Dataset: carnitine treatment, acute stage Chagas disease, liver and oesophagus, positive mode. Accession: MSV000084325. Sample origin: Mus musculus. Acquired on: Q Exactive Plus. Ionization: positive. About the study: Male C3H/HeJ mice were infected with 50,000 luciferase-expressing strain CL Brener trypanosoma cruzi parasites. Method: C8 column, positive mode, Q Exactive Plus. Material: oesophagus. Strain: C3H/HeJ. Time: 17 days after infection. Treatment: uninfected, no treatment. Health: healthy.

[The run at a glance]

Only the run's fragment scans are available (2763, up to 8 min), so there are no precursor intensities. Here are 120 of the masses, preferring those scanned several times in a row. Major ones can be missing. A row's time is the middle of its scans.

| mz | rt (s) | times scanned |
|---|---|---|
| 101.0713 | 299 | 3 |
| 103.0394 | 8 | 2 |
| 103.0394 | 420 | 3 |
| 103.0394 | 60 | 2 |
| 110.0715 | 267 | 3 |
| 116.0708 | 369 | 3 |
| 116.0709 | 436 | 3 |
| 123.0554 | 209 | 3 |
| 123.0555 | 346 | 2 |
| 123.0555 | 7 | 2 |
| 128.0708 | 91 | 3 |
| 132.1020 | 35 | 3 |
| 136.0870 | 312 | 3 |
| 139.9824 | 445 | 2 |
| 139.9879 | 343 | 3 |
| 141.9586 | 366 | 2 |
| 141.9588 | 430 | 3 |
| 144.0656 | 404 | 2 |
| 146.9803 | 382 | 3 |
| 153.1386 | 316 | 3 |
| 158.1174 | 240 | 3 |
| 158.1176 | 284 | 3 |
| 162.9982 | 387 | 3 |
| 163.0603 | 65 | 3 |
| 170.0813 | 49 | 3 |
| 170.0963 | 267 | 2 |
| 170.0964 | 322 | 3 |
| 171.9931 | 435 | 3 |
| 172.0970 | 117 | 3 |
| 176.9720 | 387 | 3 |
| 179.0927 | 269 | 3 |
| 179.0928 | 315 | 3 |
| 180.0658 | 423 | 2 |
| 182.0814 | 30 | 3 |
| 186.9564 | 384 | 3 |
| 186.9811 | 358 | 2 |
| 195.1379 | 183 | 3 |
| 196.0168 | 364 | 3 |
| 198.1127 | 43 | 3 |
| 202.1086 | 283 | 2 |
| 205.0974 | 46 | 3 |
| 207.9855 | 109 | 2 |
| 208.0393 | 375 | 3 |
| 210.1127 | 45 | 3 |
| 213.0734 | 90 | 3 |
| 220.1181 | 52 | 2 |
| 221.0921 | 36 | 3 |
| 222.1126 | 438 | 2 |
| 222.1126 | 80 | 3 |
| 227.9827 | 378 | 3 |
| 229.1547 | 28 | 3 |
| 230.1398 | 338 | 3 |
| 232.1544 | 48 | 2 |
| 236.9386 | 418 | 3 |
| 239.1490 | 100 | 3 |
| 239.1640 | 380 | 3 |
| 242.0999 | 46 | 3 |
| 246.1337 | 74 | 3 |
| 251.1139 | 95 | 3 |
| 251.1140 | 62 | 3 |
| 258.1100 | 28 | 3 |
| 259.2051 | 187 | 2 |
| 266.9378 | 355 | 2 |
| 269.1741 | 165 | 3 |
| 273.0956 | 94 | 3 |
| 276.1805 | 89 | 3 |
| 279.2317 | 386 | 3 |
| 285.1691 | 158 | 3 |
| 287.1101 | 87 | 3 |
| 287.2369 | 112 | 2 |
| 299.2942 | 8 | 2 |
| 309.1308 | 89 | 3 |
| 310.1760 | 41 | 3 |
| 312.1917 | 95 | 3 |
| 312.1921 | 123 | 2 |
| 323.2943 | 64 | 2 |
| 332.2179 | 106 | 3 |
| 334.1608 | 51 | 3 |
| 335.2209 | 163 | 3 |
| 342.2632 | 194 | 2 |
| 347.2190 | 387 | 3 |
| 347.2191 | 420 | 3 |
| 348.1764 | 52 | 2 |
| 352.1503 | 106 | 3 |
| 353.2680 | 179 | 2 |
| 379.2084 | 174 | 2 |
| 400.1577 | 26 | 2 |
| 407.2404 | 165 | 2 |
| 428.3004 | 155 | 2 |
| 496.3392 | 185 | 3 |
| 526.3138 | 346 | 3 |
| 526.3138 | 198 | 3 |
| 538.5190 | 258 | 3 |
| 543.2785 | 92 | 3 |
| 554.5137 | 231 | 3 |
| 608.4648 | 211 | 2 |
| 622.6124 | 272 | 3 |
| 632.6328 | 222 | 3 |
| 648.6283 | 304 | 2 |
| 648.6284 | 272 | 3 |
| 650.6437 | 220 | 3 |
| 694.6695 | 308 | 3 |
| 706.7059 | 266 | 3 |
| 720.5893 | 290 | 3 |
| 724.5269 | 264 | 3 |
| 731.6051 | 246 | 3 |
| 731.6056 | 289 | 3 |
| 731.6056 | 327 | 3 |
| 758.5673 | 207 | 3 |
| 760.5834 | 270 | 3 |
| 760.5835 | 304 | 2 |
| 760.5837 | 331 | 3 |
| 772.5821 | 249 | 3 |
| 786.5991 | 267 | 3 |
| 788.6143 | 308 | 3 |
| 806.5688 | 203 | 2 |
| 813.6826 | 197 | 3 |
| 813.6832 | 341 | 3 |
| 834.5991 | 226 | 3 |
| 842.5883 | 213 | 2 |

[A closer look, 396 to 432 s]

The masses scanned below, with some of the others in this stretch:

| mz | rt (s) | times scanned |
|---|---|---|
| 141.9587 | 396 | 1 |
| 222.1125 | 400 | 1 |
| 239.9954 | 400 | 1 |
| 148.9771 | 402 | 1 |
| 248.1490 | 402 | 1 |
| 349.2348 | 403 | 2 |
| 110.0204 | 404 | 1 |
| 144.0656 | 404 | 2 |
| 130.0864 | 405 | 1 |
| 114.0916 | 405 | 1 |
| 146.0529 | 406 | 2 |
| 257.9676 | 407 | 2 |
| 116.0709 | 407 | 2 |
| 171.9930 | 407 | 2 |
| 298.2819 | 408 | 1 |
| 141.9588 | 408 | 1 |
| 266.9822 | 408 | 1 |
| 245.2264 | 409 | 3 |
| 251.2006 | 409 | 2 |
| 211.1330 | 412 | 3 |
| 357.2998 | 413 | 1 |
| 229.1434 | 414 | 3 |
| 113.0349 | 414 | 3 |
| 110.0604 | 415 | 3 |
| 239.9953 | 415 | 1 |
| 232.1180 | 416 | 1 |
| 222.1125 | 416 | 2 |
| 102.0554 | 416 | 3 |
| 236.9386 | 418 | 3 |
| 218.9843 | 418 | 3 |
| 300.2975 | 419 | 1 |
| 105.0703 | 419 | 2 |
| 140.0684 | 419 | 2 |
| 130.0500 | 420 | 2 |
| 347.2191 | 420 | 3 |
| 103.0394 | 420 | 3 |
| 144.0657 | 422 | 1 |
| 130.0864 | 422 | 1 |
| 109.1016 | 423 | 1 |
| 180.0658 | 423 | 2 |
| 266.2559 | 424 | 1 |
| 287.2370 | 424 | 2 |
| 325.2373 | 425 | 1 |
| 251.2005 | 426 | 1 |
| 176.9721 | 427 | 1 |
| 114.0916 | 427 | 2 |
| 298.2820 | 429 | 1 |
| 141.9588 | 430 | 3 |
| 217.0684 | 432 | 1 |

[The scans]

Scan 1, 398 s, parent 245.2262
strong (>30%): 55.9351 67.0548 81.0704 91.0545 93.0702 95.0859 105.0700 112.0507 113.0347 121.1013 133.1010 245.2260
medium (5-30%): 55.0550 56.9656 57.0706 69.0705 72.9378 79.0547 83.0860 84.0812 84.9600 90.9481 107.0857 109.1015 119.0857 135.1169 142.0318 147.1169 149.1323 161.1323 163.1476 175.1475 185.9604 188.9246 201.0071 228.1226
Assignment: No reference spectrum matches. No confident formula. Fragments with one fitting formula: 95.0859 C7H11+, 93.0702 C7H9+, 91.0545 C7H7+, 81.0704 C6H9+, 67.0548 C5H7+. Commonly read as 91.0545 (benzyl or tropylium), though other structures fit.

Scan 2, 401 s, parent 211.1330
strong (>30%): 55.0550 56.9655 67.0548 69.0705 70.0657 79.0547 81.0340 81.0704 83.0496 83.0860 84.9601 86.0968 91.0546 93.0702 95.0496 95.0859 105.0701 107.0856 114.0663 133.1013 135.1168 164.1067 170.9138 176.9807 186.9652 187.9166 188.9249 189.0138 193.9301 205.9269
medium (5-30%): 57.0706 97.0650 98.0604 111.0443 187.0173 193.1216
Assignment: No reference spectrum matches. No confident formula. Fragments with one fitting formula: 95.0859 C7H11+, 93.0702 C7H9+, 81.0704 C6H9+, 81.0340 C5H5O+, 67.0548 C5H7+.

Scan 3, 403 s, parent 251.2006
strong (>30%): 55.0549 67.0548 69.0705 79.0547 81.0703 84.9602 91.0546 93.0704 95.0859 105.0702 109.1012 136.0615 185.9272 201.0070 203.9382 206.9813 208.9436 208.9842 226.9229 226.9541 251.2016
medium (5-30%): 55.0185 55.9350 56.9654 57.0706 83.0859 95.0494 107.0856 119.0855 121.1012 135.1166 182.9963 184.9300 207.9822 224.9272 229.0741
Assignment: Composition C16H27O2+; not identified further.
Structure candidates for C16H26O2 [M+H]+, most likely first:
- Sclareolide, CC1(C)CCCC2(C)C1CCC1(C)OC(=O)CC12 0.26
- 3E,8Z,11Z-Tetradecatrienyl acetate, CCC=CCC=CCCCC=CCCOC(C)=O 0.05
- not listed 0.69

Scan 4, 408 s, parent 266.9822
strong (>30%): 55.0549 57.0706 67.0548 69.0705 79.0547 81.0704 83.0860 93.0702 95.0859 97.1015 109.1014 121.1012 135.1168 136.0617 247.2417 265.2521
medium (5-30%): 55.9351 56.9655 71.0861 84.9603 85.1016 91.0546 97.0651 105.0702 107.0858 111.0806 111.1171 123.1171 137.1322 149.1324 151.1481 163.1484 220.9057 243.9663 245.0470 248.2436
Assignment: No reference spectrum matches. No confident formula. Fragments with one fitting formula: 57.0706 C4H9+, 55.0549 C4H7+.

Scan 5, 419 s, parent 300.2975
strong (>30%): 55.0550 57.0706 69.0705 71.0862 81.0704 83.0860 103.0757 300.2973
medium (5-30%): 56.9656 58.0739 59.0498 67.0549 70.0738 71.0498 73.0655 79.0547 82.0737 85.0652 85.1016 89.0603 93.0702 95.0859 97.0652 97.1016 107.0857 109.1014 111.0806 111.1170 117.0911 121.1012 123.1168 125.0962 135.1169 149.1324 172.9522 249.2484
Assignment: Ion C19H39O2+, likely [M+H]+ of C19H38O2; structure open. The selected precursor is its M+1 isotope peak.

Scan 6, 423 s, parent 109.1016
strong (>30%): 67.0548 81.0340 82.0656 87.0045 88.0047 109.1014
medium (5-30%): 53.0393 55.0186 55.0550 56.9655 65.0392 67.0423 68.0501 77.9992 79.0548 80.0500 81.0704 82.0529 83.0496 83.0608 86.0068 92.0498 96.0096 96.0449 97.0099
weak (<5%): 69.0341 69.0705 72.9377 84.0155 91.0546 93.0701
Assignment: Composition C8H13+; not identified further. May be an in-source fragment. Some main peaks are unassigned, so the spectrum may be mixed.

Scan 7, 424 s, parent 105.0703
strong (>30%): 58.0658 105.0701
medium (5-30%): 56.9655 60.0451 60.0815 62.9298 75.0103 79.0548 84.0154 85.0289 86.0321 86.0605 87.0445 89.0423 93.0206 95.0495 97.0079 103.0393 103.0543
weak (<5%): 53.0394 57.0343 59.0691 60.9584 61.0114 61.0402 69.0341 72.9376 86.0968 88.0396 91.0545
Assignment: Best ion formula, uncertain: C8H9+. May be an in-source fragment. Some main peaks are unassigned, so the spectrum may be mixed.

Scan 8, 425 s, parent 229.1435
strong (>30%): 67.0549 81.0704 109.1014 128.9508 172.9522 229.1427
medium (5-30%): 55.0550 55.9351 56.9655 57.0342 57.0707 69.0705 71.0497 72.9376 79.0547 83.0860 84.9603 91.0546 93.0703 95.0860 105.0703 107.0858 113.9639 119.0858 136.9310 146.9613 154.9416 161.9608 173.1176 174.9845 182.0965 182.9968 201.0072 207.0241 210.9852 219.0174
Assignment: Best ion formula, uncertain: C12H21O4+.

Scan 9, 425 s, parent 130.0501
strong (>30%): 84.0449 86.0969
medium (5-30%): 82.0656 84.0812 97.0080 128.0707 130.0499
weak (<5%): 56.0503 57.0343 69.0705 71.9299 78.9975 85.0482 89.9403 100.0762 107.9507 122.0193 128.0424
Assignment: [M+H]+ of C5H7NO3; probably Pyroglutamic acid, O=C1CCC(C(=O)O)N1 or a near isomer.
Structure candidates for C5H7NO3 [M+H]+, most likely first:
- Pyroglutamic acid, O=C1CCC(C(=O)O)N1 0.42
- 4-hydroxy-2,3-dihydro-1H-pyrrole-2-carboxylic acid, O=C(O)C1CC(O)=CN1 0.03
- not listed 0.55

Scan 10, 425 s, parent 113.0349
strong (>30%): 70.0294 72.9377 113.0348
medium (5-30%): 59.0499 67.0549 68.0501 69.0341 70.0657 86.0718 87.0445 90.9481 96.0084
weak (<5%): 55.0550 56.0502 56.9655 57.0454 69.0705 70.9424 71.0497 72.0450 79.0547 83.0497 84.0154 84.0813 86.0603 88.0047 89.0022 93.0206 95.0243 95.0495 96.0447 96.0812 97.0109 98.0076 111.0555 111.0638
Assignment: Composition C4H5N2O2+; not identified further.

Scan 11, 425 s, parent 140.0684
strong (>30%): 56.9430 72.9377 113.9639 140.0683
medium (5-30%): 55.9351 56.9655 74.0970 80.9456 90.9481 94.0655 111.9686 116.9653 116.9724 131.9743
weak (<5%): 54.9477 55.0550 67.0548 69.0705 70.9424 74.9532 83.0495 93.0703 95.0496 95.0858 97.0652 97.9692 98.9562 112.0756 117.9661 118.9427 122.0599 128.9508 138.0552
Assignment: Reads as inorganic or metal-containing ion. A better scan would help confirm this.

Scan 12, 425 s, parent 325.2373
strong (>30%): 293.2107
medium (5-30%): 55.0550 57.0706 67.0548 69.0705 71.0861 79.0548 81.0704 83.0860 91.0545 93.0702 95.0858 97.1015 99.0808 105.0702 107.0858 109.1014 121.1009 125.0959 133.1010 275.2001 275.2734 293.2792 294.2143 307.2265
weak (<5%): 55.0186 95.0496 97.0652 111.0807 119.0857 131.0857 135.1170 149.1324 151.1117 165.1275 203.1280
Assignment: A weak lead: FA 18:3;O2 methyl ester, C19H32O4, [M+H]+.

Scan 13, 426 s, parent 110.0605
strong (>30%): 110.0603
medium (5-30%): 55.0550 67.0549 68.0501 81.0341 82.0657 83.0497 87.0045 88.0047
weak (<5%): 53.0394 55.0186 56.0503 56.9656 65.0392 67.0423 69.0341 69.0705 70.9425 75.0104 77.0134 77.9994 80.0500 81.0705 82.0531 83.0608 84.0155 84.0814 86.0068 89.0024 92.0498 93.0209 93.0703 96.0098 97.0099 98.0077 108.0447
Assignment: Ion C6H8NO+, likely [M+H]+ of C6H7NO; structure open. A better scan would help confirm this.
Structure candidates for C6H7NO [M+H]+, most likely first:
- 2-aminophenol, Nc1ccccc1O 0.04
- 2-methyl-4-oxopent-2-enenitrile, CC(=O)C=C(C)C#N 0.03
- 3-oxocyclopentanecarbonitrile, N#CC1CCC(=O)C1 0.03
- not listed 0.90

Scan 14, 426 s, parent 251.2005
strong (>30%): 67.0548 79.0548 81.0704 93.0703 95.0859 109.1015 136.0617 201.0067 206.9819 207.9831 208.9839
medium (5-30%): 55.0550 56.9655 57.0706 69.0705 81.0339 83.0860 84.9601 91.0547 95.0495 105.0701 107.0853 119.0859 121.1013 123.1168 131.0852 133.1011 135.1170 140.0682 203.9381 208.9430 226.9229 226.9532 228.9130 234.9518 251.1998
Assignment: Composition C16H27O2+; not identified further.

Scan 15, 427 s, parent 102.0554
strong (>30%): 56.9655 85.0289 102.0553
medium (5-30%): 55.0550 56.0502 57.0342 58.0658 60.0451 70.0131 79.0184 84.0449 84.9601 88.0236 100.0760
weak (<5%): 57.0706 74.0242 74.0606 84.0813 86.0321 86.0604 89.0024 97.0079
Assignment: Ion C4H8NO2+, likely [M+H]+ of C4H7NO2; structure open.
Structure candidates for C4H7NO2 [M+H]+, most likely first:
- Acetoacetamide, CC(=O)CC(N)=O 0.21
- 4-aminooxolan-2-one, NC1COC(=O)C1 0.11
- Diacetamide, CC(=O)NC(C)=O 0.06
- 5-aminooxolan-2-one, NC1CCC(=O)O1 0.04
- not listed 0.58

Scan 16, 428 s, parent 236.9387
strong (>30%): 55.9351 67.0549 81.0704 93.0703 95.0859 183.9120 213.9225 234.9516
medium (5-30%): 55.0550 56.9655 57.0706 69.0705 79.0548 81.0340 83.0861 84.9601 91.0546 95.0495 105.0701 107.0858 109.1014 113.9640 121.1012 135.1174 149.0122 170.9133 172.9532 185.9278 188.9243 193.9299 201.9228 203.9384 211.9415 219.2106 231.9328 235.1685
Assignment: Reads as inorganic or metal-containing ion. A better scan would help confirm this.

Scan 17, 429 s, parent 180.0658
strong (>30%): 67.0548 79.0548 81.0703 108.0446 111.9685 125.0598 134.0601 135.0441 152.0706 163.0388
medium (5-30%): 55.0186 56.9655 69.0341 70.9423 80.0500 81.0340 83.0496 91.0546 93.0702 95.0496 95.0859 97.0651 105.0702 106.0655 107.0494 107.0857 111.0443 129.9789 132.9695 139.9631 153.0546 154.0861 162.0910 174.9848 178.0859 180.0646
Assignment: Best ion formula, uncertain: C9H10NO3+.
Structure candidates for C9H11NO4 [M+H-H2O]+, most likely first:
- dopa, NC(Cc1ccc(O)c(O)c1)C(=O)O 0.14
- not listed 0.86

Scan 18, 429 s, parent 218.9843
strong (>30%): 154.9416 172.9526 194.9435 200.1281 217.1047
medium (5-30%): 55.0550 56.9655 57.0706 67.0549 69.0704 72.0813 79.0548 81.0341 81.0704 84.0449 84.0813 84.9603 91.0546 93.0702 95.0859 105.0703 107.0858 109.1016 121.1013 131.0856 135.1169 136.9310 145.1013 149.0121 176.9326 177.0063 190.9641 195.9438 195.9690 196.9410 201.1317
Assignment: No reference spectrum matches. No confident formula.

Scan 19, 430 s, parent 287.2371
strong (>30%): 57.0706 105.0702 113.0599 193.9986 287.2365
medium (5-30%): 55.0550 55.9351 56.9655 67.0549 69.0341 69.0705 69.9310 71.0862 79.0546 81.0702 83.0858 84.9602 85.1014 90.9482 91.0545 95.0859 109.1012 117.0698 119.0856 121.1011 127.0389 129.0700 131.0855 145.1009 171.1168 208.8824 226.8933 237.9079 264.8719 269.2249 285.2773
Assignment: Composition C20H31O+; not identified further.

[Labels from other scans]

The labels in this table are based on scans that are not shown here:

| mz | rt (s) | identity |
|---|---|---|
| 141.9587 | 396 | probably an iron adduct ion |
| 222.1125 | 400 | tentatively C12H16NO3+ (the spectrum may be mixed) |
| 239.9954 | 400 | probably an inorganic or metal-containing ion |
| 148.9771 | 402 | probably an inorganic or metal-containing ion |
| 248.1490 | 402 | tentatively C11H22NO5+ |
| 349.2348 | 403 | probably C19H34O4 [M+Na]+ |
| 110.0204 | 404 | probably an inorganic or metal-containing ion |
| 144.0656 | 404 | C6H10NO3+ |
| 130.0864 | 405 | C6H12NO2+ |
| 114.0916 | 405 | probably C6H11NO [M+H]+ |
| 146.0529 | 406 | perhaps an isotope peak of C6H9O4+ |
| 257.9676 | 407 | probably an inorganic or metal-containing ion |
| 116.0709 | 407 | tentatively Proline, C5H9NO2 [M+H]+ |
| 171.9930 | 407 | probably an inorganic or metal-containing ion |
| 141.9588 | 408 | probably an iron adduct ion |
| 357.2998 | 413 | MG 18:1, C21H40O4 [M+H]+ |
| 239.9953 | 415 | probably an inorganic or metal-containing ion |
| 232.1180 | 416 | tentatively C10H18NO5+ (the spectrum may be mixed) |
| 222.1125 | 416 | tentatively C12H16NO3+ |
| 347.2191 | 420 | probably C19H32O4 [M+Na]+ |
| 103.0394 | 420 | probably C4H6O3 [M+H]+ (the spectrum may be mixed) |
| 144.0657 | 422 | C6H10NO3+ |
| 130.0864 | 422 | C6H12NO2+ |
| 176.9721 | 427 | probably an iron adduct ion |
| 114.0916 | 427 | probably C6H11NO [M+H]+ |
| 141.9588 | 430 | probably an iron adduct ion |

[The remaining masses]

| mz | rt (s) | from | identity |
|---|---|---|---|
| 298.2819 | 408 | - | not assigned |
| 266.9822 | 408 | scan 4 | not assigned |
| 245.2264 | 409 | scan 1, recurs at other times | not assigned (perhaps background, or a peak's tail) |
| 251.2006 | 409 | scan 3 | C16H27O2+ |
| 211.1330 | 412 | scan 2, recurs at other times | not assigned (perhaps background, or a peak's tail) |
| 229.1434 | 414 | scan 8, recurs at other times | tentatively C12H21O4+ (perhaps background, or a peak's tail) |
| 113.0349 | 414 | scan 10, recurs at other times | probably C4H5N2O2+ (perhaps background, or a peak's tail) |
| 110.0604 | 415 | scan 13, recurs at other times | probably C6H7NO [M+H]+ (perhaps background, or a peak's tail) |
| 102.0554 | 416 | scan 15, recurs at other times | probably C4H7NO2 [M+H]+ (perhaps background, or a peak's tail) |
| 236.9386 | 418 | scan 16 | probably an inorganic or metal-containing ion |
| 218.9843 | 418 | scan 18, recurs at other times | not assigned (perhaps background, or a peak's tail) |
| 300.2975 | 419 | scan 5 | perhaps an isotope peak of C19H39O2+ |
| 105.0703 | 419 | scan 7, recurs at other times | tentatively C8H9+ (the spectrum may be mixed) (perhaps background, or a peak's tail) |
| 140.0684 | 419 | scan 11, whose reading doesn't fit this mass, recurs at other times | not assigned (perhaps background, or a peak's tail) |
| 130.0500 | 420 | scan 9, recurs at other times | likely Pyroglutamic acid or an isomer, C5H7NO3 [M+H]+ (perhaps background, or a peak's tail) |
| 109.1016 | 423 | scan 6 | probably C8H13+ (the spectrum may be mixed) |
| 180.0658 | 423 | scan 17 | tentatively C9H10NO3+ |
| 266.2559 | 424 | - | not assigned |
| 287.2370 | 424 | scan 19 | C20H31O+ |
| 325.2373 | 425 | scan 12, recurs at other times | tentatively FA 18:3;O2 methyl ester, C19H32O4 [M+H]+ (perhaps background, or a peak's tail) |
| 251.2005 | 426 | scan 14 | C16H27O2+ |
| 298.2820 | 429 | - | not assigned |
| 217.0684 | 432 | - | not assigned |